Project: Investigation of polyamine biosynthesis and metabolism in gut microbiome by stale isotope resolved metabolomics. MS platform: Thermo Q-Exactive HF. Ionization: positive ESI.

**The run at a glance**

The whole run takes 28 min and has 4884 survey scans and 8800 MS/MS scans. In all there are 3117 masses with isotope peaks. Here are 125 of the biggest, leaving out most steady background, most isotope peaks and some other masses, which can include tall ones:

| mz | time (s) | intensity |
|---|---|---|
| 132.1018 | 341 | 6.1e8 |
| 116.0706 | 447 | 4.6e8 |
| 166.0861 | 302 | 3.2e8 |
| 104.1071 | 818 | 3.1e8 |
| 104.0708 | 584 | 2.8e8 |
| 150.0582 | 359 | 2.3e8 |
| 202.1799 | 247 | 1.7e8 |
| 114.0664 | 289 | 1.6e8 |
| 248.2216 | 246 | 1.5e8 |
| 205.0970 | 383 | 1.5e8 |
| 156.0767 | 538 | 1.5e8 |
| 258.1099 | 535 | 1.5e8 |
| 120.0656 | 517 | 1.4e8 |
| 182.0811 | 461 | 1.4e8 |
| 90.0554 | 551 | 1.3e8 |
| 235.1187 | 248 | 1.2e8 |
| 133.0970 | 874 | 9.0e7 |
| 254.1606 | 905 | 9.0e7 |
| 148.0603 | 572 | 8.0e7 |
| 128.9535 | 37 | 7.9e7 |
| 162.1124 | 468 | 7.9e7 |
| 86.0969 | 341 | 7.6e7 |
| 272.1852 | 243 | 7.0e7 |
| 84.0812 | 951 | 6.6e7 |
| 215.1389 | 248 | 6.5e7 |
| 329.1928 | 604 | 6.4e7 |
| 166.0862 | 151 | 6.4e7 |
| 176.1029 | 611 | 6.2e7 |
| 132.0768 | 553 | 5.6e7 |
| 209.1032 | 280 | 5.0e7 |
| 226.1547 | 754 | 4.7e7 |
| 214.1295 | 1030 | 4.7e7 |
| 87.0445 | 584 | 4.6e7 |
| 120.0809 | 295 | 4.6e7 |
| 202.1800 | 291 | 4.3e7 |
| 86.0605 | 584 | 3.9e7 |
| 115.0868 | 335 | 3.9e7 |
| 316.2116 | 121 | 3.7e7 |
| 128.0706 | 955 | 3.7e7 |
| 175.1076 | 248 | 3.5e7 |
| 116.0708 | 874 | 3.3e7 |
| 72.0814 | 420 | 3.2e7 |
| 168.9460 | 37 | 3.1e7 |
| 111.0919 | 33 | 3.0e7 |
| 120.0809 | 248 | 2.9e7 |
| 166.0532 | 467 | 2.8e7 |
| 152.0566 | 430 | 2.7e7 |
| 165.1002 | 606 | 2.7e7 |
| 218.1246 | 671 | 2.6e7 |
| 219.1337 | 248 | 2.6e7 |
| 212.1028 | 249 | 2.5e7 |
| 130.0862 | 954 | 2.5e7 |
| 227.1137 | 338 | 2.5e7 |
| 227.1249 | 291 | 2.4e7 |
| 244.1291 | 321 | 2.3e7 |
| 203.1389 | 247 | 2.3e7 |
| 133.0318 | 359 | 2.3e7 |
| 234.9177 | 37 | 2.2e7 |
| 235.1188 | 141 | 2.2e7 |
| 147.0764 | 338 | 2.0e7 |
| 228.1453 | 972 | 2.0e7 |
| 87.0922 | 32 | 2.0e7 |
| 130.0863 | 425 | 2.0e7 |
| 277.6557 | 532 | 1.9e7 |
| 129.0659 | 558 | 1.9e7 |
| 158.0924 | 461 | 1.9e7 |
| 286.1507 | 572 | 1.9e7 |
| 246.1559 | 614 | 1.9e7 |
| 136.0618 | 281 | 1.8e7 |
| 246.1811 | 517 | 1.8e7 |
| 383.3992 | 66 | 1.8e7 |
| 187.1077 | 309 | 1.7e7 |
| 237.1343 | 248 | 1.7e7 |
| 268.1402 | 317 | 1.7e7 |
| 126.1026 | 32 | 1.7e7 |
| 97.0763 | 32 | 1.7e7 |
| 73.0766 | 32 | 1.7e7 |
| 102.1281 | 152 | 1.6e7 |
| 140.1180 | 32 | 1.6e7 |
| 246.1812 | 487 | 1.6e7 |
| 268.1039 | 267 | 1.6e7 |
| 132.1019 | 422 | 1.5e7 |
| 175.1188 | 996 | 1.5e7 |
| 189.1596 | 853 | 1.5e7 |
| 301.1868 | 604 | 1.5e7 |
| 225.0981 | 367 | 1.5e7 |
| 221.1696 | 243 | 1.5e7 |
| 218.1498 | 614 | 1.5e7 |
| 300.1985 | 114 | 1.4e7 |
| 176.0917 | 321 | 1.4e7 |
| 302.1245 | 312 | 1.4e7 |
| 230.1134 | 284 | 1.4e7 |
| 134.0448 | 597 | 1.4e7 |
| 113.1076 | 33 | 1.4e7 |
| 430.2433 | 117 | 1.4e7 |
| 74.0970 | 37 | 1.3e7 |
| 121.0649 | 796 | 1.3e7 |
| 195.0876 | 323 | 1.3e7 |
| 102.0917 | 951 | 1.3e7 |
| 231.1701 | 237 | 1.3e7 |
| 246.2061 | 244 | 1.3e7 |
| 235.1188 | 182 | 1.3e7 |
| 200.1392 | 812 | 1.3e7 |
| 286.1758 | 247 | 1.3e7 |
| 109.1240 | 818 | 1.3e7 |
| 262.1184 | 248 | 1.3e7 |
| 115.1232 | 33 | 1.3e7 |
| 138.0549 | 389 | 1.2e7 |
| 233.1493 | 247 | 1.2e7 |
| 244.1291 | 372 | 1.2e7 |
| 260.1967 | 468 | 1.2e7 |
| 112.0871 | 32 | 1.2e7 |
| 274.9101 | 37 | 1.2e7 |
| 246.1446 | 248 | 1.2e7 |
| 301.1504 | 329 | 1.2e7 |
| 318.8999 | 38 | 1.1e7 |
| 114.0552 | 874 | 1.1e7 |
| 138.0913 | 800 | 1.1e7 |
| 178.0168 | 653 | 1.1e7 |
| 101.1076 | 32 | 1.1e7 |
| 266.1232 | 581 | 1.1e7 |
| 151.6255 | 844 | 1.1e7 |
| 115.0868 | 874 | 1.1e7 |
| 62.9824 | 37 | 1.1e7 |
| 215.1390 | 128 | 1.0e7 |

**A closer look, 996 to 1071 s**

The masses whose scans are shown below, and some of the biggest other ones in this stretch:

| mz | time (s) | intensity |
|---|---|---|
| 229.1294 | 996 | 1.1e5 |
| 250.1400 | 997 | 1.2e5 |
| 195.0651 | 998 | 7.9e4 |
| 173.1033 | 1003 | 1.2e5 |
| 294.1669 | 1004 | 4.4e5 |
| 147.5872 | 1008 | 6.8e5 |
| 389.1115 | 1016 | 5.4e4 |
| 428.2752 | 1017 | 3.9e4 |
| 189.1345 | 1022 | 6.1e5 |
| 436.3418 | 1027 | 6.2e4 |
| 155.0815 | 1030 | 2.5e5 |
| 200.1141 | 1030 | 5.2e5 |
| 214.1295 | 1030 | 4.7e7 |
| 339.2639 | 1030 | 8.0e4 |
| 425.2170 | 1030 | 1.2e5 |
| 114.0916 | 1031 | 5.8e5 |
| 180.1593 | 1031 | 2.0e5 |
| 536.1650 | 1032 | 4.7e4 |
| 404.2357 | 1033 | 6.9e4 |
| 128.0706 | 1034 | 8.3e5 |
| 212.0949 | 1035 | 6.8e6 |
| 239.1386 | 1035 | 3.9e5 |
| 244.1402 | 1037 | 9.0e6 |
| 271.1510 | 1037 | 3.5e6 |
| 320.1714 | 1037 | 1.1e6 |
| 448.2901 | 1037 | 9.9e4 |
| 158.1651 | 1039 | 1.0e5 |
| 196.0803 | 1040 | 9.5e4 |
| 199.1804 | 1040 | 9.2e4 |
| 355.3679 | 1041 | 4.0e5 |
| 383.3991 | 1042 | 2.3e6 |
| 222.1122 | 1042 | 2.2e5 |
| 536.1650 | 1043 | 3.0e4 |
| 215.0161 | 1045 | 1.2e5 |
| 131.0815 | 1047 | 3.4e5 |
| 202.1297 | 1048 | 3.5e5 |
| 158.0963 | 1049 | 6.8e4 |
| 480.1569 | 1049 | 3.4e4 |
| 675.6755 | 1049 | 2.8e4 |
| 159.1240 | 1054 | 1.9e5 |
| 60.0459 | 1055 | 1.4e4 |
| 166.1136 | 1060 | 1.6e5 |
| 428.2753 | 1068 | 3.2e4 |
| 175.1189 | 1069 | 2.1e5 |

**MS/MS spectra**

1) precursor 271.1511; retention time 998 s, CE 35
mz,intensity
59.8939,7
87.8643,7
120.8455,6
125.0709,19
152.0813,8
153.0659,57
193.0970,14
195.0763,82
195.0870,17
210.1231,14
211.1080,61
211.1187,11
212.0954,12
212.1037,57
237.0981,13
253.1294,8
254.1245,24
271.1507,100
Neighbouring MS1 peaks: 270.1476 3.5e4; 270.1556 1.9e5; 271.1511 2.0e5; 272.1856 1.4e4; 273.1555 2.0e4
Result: Ion C10H19N6O3+, likely [M+H]+ of C10H18N6O3; structure open. (p = 0.96). Likely class: Carboxylic acids and derivatives.
Annotated peaks: 125.0709: C6H9N2O+ (C4H10N4O2 lost); 153.0659: C7H9N2O2+ (C3H10N4O lost); 210.1231: C8H14N6O+•; 211.1187: C9H15N4O2+ (CH4N2O lost); 212.1037: C9H14N3O3+ (CH5N3 lost); 254.1245: C10H16N5O3+ (NH3 lost); 271.1507: C10H19N6O3+ (precursor)

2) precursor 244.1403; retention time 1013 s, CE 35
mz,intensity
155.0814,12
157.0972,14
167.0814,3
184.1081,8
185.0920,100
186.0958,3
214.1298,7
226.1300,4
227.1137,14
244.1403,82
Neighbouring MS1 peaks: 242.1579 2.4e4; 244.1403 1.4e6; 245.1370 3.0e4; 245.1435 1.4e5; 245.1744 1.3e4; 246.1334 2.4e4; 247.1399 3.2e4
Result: Ion C9H18N5O3+, likely [M+H]+ of C9H17N5O3; structure open. (p = 1.00). Likely class: Carboxylic acids and derivatives.
Annotated peaks: 155.0814: C7H11N2O2+ (C2H7N3O lost); 157.0972: C7H13N2O2+ (C2H5N3O lost); 184.1081: C8H14N3O2+ (CH4N2O lost); 185.0920: C8H13N2O3+ (CH5N3 lost); 214.1298: C8H16N5O2+ (CH2O lost); 226.1300: C9H16N5O2+ (H2O lost); 227.1137: C9H15N4O3+ (NH3 lost); 244.1403: C9H18N5O3+ (precursor)
Structure candidates for C9H17N5O3 [M+H]+, most likely first: N=C(N)NCCCC1NC(=O)C(CO)NC1=O (in silico) 11%; something else 89%

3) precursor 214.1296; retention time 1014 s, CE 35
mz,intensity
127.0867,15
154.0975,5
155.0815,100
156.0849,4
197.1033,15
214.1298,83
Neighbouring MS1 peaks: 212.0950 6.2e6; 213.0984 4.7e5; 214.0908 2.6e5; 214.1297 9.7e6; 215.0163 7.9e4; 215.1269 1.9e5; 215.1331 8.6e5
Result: Composition C8H16N5O2+; not identified further. (p = 1.00). Likely class: Carboxylic acids and derivatives.
Annotated peaks: 127.0867: C6H11N2O+ (C2H5N3O lost); 154.0975: C7H12N3O+ (CH4N2O lost); 155.0815: C7H11N2O2+ (CH5N3 lost); 197.1033: C8H13N4O2+ (NH3 lost); 214.1298: C8H16N5O2+ (precursor)

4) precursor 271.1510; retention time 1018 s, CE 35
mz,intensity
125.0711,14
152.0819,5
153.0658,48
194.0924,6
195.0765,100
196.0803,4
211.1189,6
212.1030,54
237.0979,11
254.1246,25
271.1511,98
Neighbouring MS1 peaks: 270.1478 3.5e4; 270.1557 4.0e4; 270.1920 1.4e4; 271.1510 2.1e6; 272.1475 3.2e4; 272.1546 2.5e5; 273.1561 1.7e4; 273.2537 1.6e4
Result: Ion C10H19N6O3+, likely [M+H]+ of C10H18N6O3; structure open. (p = 0.96). Likely class: Carboxylic acids and derivatives.
Annotated peaks: 125.0711: C6H9N2O+ (C4H10N4O2 lost); 152.0819: C7H10N3O+ (C3H9N3O2 lost); 153.0658: C7H9N2O2+ (C3H10N4O lost); 194.0924: C9H12N3O2+ (CH7N3O lost); 211.1189: C9H15N4O2+ (CH4N2O lost); 212.1030: C9H14N3O3+ (CH5N3 lost); 254.1246: C10H16N5O3+ (NH3 lost); 271.1511: C10H19N6O3+ (precursor)
Structure candidates for C10H18N6O3 [M+H]+, most likely first: N=C(N)NCCCC1NC(=O)C(CC(N)=O)NC1=O (in silico) 13%; something else 87%

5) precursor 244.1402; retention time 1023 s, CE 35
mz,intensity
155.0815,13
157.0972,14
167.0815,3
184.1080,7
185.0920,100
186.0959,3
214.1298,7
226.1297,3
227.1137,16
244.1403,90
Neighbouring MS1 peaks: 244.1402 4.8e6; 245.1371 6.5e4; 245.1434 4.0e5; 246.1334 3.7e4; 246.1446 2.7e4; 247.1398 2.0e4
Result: Ion C9H18N5O3+, likely [M+H]+ of C9H17N5O3; structure open. (p = 1.00). Likely class: Carboxylic acids and derivatives.
Annotated peaks: 155.0815: C7H11N2O2+ (C2H7N3O lost); 157.0972: C7H13N2O2+ (C2H5N3O lost); 184.1080: C8H14N3O2+ (CH4N2O lost); 185.0920: C8H13N2O3+ (CH5N3 lost); 214.1298: C8H16N5O2+ (CH2O lost); 227.1137: C9H15N4O3+ (NH3 lost); 244.1403: C9H18N5O3+ (precursor)
Structure candidates for C9H17N5O3 [M+H]+, most likely first: N=C(N)NCCCC1NC(=O)C(CO)NC1=O (in silico) 11%; something else 89%

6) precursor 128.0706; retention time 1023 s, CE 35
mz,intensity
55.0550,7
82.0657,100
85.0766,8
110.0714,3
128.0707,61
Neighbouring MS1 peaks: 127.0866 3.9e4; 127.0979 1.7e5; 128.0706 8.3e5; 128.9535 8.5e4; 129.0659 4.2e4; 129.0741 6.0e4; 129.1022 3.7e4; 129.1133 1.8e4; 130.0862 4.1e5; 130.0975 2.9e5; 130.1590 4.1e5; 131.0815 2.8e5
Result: Composition C6H10NO2+; not identified further. (p = 1.00).
Annotated peaks: 55.0550: C4H7+ (C2H3NO2 lost); 82.0657: C5H8N+ (CH2O2 lost); 128.0707: C6H10NO2+ (precursor)
Structure candidates, most likely first: O=C(O)C1=NCCCC1 as [M+H]+ 17%; Isoguvacine, O=C(O)C1=CCNCC1 as [M+H]+ 7%; O=C(O)C1CCC(O)CN1 as [M+H-H2O]+ 4%; 4-Methylene-proline, C=C1CNC(C(=O)O)C1 as [M+H]+ 4%; something else 68%

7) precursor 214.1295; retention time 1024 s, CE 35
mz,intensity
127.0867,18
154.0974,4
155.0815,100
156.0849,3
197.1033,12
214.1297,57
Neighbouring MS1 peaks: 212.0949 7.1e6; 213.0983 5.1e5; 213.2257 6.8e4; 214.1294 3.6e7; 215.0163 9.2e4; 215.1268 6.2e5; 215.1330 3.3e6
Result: Composition C8H16N5O2+; not identified further. (p = 1.00). Likely class: Carboxylic acids and derivatives.
Annotated peaks: 127.0867: C6H11N2O+ (C2H5N3O lost); 154.0974: C7H12N3O+ (CH4N2O lost); 155.0815: C7H11N2O2+ (CH5N3 lost); 197.1033: C8H13N4O2+ (NH3 lost); 214.1297: C8H16N5O2+ (precursor)

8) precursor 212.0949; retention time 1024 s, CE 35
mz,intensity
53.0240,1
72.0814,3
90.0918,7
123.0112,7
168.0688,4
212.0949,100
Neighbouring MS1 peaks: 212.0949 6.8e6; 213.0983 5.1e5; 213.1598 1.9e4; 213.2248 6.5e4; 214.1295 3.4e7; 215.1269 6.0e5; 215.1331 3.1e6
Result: Composition C7H18NO4S+; not identified further. (p = 1.00). Likely class: Organic sulfonic acids and derivatives.
Annotated peaks: 72.0814: C4H10N+ (C3H8O4S lost); 90.0918: C4H12NO+ (C3H6O3S lost); 123.0112: C3H7O3S+ (C4H11NO lost); 168.0688: C5H14NO3S+ (C2H4O lost); 212.0949: C7H18NO4S+ (precursor)

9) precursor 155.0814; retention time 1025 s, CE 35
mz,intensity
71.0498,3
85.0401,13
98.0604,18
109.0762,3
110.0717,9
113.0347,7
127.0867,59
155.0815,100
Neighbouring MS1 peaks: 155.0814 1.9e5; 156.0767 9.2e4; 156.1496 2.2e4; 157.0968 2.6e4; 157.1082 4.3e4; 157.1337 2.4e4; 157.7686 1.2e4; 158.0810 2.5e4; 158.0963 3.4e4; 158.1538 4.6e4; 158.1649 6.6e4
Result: Composition C7H11N2O2+; not identified further. Possibly formed in the source. (p = 1.00).
Annotated peaks: 71.0498: C4H7O+ (C3H4N2O lost); 85.0401: C3H5N2O+ (C4H6O lost); 98.0604: C5H8NO+ (C2H3NO lost); 109.0762: C6H9N2+ (CH2O2 lost); 113.0347: C4H5N2O2+ (C3H6 lost); 127.0867: C6H11N2O+ (CO lost); 155.0815: C7H11N2O2+ (precursor)

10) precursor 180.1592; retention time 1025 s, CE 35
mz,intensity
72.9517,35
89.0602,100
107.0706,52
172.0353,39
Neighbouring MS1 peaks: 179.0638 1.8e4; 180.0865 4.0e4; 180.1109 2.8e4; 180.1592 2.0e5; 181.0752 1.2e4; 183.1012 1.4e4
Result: Composition C8H22NO3+; not identified further. (p = 0.95).
Annotated peaks: 89.0602: C4H9O2+; 107.0706: C4H11O3+ (C4H11N lost)

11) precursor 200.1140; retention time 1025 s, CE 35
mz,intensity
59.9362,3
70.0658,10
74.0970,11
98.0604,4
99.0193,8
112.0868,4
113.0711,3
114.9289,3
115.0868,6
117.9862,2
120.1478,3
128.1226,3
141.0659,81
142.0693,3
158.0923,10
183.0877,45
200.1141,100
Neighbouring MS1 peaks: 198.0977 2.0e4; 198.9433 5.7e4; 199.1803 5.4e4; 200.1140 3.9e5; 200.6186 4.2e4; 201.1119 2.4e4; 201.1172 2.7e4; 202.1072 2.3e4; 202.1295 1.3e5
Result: Ion C7H14N5O2+, likely [M+H]+ of C7H13N5O2; structure open. (p = 0.95).
Annotated peaks: 70.0658: C4H8N+ (C3H6N4O2 lost); 74.0970: C4H12N+ (C3H2N4O2 lost); 98.0604: C5H8NO+ (C2H6N4O lost); 99.0193: C3H3N2O2+ (C4H11N3 lost); 112.0868: C5H10N3+ (C2H4N2O2 lost); 115.0868: C5H11N2O+ (C2H3N3O lost); 141.0659: C6H9N2O2+ (CH5N3 lost); 158.0923: C6H12N3O2+ (CH2N2 lost); 183.0877: C7H11N4O2+ (NH3 lost); 200.1141: C7H14N5O2+ (precursor)
Structure candidates for C7H13N5O2 [M+H]+, most likely first: 2-[3-(2,5-dioxoimidazolidin-4-yl)propyl]guanidine, NC(N)=NCCCC1NC(=O)NC1=O 34%; 2-[(1S)-1-(2,5-dioxoimidazolidin-4-yl)propyl]guanidine, CCC(N=C(N)N)C1NC(=O)NC1=O 8%; something else 58%

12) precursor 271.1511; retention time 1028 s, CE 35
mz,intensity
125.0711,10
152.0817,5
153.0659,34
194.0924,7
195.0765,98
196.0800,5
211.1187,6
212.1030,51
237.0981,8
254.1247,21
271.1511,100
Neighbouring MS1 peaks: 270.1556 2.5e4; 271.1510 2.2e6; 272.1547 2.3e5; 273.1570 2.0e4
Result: Ion C10H19N6O3+, likely [M+H]+ of C10H18N6O3; structure open. (p = 0.96).
Annotated peaks: 125.0711: C6H9N2O+ (C4H10N4O2 lost); 152.0817: C7H10N3O+ (C3H9N3O2 lost); 153.0659: C7H9N2O2+ (C3H10N4O lost); 194.0924: C9H12N3O2+ (CH7N3O lost); 211.1187: C9H15N4O2+ (CH4N2O lost); 212.1030: C9H14N3O3+ (CH5N3 lost); 254.1247: C10H16N5O3+ (NH3 lost); 271.1511: C10H19N6O3+ (precursor)
Structure candidates for C10H18N6O3 [M+H]+, most likely first: N=C(N)NCCCC1NC(=O)C(CC(N)=O)NC1=O (in silico) 13%; something else 87%

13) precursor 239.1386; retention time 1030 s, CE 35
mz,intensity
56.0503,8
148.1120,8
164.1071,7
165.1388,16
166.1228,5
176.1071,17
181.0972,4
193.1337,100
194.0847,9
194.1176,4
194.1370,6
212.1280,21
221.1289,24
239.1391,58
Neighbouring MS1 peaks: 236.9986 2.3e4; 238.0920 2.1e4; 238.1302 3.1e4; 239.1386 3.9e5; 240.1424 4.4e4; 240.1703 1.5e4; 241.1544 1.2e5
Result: Composition C12H19N2O3+; not identified further. (p = 0.98). Likely class: Carboxylic acids and derivatives.
Annotated peaks: 56.0503: C3H6N+ (C9H13NO3 lost); 148.1120: C10H14N+ (C2H5NO3 lost); 164.1071: C10H14NO+ (C2H5NO2 lost); 165.1388: C10H17N2+ (C2H2O3 lost); 166.1228: C10H16NO+ (C2H3NO2 lost); 176.1071: C11H14NO+ (CH5NO2 lost); 193.1337: C11H17N2O+ (CH2O2 lost); 194.1176: C11H16NO2+ (CH3NO lost); 212.1280: C11H18NO3+ (HCN lost); 221.1289: C12H17N2O2+ (H2O lost); 239.1391: C12H19N2O3+ (precursor)

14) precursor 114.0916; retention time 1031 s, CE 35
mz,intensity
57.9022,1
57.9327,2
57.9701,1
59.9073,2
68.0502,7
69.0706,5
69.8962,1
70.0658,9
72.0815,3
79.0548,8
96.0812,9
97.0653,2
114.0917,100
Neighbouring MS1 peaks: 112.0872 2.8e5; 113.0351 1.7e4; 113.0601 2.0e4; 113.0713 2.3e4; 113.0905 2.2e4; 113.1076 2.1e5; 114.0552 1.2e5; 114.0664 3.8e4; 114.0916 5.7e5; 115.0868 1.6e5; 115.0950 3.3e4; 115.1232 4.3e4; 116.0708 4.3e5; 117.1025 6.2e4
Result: Composition C6H12NO+; not identified further. (p = 0.99).
Annotated peaks: 68.0502: C4H6N+ (C2H6O lost); 69.0706: C5H9+ (CH3NO lost); 70.0658: C4H8N+ (C2H4O lost); 72.0815: C4H10N+ (C2H2O lost); 79.0548: C6H7+ (H2O + NH3 lost); 96.0812: C6H10N+ (H2O lost); 97.0653: C6H9O+ (NH3 lost); 114.0917: C6H12NO+ (precursor)

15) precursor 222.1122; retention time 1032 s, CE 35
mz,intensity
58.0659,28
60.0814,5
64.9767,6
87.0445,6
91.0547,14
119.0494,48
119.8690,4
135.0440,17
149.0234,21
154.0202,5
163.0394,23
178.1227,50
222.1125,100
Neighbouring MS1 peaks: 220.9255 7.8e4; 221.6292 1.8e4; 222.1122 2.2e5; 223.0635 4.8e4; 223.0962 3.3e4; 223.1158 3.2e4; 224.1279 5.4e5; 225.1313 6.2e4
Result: Composition C12H16NO3+; not identified further. (p = 1.00).
Annotated peaks: 58.0659: C3H8N+ (C9H8O3 lost); 60.0814: C3H10N+ (C9H6O3 lost); 87.0445: C4H7O2+ (C8H9NO lost); 91.0547: C7H7+ (C5H9NO3 lost); 119.0494: C8H7O+ (C4H9NO2 lost); 135.0440: C8H7O2+ (C4H9NO lost); 149.0234: C8H5O3+ (C4H11N lost); 163.0394: C9H7O3+ (C3H9N lost); 178.1227: C11H16NO+ (CO2 lost); 222.1125: C12H16NO3+ (precursor)
Structure candidates for C12H16NO3 [M]+, most likely first: C[N+](C)(C)CC(=O)c1ccc(C(=O)O)cc1 (in silico) 9%; C[N+](C)(C)C(C(=O)O)C(=O)c1ccccc1 (in silico) 7%; something else 84%

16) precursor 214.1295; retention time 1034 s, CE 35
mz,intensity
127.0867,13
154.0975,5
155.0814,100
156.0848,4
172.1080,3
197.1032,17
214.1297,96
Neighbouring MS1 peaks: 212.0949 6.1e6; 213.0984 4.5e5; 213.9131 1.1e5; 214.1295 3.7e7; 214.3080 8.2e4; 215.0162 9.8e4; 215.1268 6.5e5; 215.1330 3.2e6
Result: Ion C8H16N5O2+, likely [M+H]+ of C8H15N5O2; structure open. (p = 1.00). Likely class: Carboxylic acids and derivatives.
Annotated peaks: 127.0867: C6H11N2O+ (C2H5N3O lost); 154.0975: C7H12N3O+ (CH4N2O lost); 155.0814: C7H11N2O2+ (CH5N3 lost); 197.1032: C8H13N4O2+ (NH3 lost); 214.1297: C8H16N5O2+ (precursor)
Structure candidates for C8H15N5O2 [M+H]+, most likely first: 2-[3-[(2S)-3,6-dioxopiperazin-2-yl]propyl]guanidine, NC(N)=NCCCC1NC(=O)CNC1=O 43%; CC1(C)C(=O)NC(=O)N1CCN=C(N)N 3%; CN1C(=O)CNC(=O)C1CCN=C(N)N (in silico) 3%; something else 51%

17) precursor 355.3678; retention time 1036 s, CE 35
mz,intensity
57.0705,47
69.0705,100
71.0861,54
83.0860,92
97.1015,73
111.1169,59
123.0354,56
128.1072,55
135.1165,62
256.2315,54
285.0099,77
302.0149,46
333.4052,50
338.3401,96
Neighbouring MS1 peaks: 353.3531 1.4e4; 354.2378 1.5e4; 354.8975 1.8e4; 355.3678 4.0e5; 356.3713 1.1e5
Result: Best ion formula, uncertain: C22H47N2O+. This scan alone may not settle the call. (p = 0.77).
Annotated peaks: 57.0705: C4H9+; 69.0705: C5H9+; 71.0861: C5H11+; 83.0860: C6H11+; 97.1015: C7H13+; 111.1169: C8H15+; 128.1072: C7H14NO+; 135.1165: C10H15+

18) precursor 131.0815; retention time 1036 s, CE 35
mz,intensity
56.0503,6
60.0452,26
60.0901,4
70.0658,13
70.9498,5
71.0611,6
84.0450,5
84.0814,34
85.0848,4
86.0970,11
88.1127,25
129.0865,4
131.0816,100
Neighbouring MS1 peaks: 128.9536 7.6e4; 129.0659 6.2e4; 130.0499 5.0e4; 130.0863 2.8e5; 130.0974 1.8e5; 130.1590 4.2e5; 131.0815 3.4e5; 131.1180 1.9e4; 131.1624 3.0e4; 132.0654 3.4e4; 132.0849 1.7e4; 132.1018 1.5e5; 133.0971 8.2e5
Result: Composition C5H11N2O2+; not identified further.

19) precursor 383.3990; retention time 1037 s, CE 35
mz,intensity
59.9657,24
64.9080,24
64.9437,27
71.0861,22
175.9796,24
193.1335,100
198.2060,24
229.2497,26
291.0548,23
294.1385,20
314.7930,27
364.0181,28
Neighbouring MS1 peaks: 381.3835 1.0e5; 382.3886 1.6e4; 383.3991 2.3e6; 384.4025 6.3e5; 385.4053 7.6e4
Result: Fragments with one fitting formula: 71.0861 C5H11+. Tentative formulas, best first: C24H51N2O+, score 0.17. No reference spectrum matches.

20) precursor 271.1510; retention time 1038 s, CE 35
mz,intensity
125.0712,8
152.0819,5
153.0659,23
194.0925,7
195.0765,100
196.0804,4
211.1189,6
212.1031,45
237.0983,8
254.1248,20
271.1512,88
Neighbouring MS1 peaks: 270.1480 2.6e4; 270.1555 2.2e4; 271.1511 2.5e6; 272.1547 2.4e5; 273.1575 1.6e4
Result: Ion C10H19N6O3+, likely [M+H]+ of C10H18N6O3; structure open. (p = 0.96). Likely class: Carboxylic acids and derivatives.
Annotated peaks: 125.0712: C6H9N2O+ (C4H10N4O2 lost); 152.0819: C7H10N3O+ (C3H9N3O2 lost); 153.0659: C7H9N2O2+ (C3H10N4O lost); 194.0925: C9H12N3O2+ (CH7N3O lost); 211.1189: C9H15N4O2+ (CH4N2O lost); 212.1031: C9H14N3O3+ (CH5N3 lost); 254.1248: C10H16N5O3+ (NH3 lost); 271.1512: C10H19N6O3+ (precursor)
Structure candidates for C10H18N6O3 [M+H]+, most likely first: N=C(N)NCCCC1NC(=O)C(CC(N)=O)NC1=O (in silico) 13%; something else 87%

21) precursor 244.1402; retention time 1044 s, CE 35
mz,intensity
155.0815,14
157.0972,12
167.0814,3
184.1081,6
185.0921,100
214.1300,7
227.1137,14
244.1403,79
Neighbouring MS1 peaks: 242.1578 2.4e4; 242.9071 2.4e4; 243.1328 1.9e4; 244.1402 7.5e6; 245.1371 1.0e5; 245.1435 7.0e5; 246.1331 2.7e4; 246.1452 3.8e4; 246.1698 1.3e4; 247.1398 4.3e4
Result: Ion C9H18N5O3+, likely [M+H]+ of C9H17N5O3; structure open. (p = 1.00). Likely class: Carboxylic acids and derivatives.
Annotated peaks: 155.0815: C7H11N2O2+ (C2H7N3O lost); 157.0972: C7H13N2O2+ (C2H5N3O lost); 184.1081: C8H14N3O2+ (CH4N2O lost); 185.0921: C8H13N2O3+ (CH5N3 lost); 214.1300: C8H16N5O2+ (CH2O lost); 227.1137: C9H15N4O3+ (NH3 lost); 244.1403: C9H18N5O3+ (precursor)
Structure candidates for C9H17N5O3 [M+H]+, most likely first: N=C(N)NCCCC1NC(=O)C(CO)NC1=O (in silico) 11%; something else 89%

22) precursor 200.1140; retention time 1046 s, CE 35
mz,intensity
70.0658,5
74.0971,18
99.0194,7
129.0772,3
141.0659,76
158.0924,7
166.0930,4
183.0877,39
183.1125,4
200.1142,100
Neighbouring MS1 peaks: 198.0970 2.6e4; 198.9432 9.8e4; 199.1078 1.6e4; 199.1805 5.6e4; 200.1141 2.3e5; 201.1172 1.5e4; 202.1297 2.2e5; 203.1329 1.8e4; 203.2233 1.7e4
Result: Ion C7H14N5O2+, likely [M+H]+ of C7H13N5O2; structure open. (p = 0.96).
Annotated peaks: 70.0658: C4H8N+ (C3H6N4O2 lost); 74.0971: C4H12N+ (C3H2N4O2 lost); 99.0194: C3H3N2O2+ (C4H11N3 lost); 129.0772: C4H9N4O+ (C3H5NO lost); 141.0659: C6H9N2O2+ (CH5N3 lost); 158.0924: C6H12N3O2+ (CH2N2 lost); 183.0877: C7H11N4O2+ (NH3 lost); 200.1142: C7H14N5O2+ (precursor)
Structure candidates for C7H13N5O2 [M+H]+, most likely first: 2-[3-(2,5-dioxoimidazolidin-4-yl)propyl]guanidine, NC(N)=NCCCC1NC(=O)NC1=O 34%; 2-[(1S)-1-(2,5-dioxoimidazolidin-4-yl)propyl]guanidine, CCC(N=C(N)N)C1NC(=O)NC1=O 8%; something else 58%

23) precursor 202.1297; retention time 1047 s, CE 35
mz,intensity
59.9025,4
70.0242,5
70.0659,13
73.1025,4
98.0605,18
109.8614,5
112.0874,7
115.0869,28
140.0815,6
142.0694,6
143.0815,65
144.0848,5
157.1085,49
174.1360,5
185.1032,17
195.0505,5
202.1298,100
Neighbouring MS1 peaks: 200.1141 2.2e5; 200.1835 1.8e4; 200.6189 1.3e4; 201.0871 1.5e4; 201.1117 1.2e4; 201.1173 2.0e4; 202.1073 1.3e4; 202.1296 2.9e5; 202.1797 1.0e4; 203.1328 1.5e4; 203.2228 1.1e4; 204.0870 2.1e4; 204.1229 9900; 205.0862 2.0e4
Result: Ion C7H16N5O2+, likely [M+H]+ of C7H15N5O2; structure open. (p = 0.94). Likely class: Carboxylic acids and derivatives.
Annotated peaks: 70.0659: C4H8N+ (C3H8N4O2 lost); 98.0605: C5H8NO+ (C2H8N4O lost); 112.0874: C5H10N3+ (C2H6N2O2 lost); 115.0869: C5H11N2O+ (C2H5N3O lost); 140.0815: C6H10N3O+ (CH6N2O lost); 143.0815: C6H11N2O2+ (CH5N3 lost); 157.1085: C6H13N4O+ (CH3NO lost); 174.1360: C6H16N5O+ (CO lost); 185.1032: C7H13N4O2+ (NH3 lost); 202.1298: C7H16N5O2+ (precursor)
Structure candidates for C7H15N5O2 [M+H]+, most likely first: NC(N)=NCCCC(N)C(=O)NC=O (in silico) 8%; 5-(diaminomethylideneamino)-2-formamidopentanamide, NC(=O)C(CCCN=C(N)N)NC=O (in silico) 7%; 2-(diaminomethylideneamino)-5-formamidopentanamide, NC(=O)C(CCCNC=O)N=C(N)N 3%; something else 82%

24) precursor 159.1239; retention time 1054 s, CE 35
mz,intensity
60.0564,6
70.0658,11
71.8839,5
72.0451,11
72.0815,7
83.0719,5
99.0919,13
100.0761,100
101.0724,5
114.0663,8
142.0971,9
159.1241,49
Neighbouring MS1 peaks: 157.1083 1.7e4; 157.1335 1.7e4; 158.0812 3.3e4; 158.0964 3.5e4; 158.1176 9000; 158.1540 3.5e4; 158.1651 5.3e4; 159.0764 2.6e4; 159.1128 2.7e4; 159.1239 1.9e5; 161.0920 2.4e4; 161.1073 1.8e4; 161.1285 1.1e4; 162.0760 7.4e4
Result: Ion C6H15N4O+, likely [M+H]+ of C6H14N4O; structure open. (p = 0.94). Likely class: Carboxylic acids and derivatives.
Annotated peaks: 70.0658: C4H8N+ (C2H7N3O lost); 72.0451: C3H6NO+ (C3H9N3 lost); 72.0815: C4H10N+ (C2H5N3O lost); 99.0919: C5H11N2+ (CH4N2O lost); 100.0761: C5H10NO+ (CH5N3 lost); 114.0663: C4H8N3O+ (C2H7N lost); 142.0971: C6H12N3O+ (NH3 lost); 159.1241: C6H15N4O+ (precursor)
Structure candidates for C6H14N4O [M+H]+, most likely first: N-[4-(diaminomethylideneamino)butyl]formamide, N=C(N)NCCCCNC=O (in silico) 16%; N=COCCCCNC(=N)N (in silico) 3%; something else 81%

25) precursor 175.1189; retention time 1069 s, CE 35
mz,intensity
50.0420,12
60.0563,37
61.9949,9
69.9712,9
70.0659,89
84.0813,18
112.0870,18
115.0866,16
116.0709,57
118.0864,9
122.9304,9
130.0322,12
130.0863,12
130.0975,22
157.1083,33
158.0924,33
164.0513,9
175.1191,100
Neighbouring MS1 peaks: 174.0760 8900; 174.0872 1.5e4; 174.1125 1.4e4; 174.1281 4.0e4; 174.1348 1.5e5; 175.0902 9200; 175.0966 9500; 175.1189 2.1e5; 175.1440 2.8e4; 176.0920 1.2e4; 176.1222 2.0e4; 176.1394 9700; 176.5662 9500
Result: [M+H]+ of C6H14N4O2; best candidate, uncertain: Arginine, NC(N)=NCCCC(N)C(=O)O. (p = 0.67). Likely class: Carboxylic acids and derivatives.
Annotated peaks: 70.0659: C4H8N+ (C2H7N3O2 lost); 84.0813: C5H10N+ (CH5N3O2 lost); 112.0870: C5H10N3+ (CH5NO2 lost); 115.0866: C5H11N2O+ (CH4N2O lost); 116.0709: C5H10NO2+ (CH5N3 lost); 118.0864: C5H12NO2+ (CH3N3 lost); 130.0975: C5H12N3O+ (CH3NO lost); 157.1083: C6H13N4O+ (H2O lost); 158.0924: C6H12N3O2+ (NH3 lost); 175.1191: C6H15N4O2+ (precursor)
Structure candidates for C6H14N4O2 [M+H]+, most likely first: Arginine, NC(N)=NCCCC(N)C(=O)O 67%; something else 33%

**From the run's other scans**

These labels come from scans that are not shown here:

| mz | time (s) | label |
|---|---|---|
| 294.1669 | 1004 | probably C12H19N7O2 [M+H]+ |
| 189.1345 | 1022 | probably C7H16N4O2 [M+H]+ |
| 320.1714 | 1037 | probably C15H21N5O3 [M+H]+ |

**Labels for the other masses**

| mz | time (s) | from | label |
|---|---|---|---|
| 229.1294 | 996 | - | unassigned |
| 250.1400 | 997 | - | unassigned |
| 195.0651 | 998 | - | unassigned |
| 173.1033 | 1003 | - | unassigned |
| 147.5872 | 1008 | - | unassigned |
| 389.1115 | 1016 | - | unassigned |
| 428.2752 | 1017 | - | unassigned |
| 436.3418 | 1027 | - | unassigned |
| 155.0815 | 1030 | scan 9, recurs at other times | C7H11N2O2+ (perhaps background, or a peak's tail) |
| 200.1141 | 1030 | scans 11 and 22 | probably C7H13N5O2 [M+H]+ |
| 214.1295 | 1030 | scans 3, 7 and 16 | probably C8H15N5O2 [M+H]+ |
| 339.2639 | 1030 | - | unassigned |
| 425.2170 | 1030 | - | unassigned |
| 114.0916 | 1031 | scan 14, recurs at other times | C6H12NO+ (perhaps background, or a peak's tail) |
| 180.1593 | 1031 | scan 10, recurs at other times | C8H22NO3+ (perhaps background, or a peak's tail) |
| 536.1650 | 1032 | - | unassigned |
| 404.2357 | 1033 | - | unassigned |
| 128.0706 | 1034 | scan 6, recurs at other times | C6H10NO2+ (perhaps background, or a peak's tail) |
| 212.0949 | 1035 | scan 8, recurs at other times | C7H18NO4S+ (perhaps background, or a peak's tail) |
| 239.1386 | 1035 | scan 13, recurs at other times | C12H19N2O3+ (perhaps background, or a peak's tail) |
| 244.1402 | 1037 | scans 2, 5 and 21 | probably C9H17N5O3 [M+H]+ |
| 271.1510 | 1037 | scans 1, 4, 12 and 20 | probably C10H18N6O3 [M+H]+ |
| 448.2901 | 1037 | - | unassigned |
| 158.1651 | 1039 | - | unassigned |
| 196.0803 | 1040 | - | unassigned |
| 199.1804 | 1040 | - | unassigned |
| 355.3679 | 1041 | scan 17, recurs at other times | tentatively C22H47N2O+ (perhaps background, or a peak's tail) |
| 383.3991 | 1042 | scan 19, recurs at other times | unassigned (perhaps background, or a peak's tail) |
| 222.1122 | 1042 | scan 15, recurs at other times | C12H16NO3+ (perhaps background, or a peak's tail) |
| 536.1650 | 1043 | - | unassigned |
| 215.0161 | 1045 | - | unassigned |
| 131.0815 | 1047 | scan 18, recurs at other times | probably C5H11N2O2+ (perhaps background, or a peak's tail) |
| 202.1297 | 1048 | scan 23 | probably C7H15N5O2 [M+H]+ |
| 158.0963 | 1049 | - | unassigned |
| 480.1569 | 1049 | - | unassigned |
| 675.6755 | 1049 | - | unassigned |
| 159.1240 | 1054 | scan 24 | probably C6H14N4O [M+H]+ |
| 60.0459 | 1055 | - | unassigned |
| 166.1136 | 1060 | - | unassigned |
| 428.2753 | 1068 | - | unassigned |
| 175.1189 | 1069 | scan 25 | tentatively Arginine, C6H14N4O2 [M+H]+ |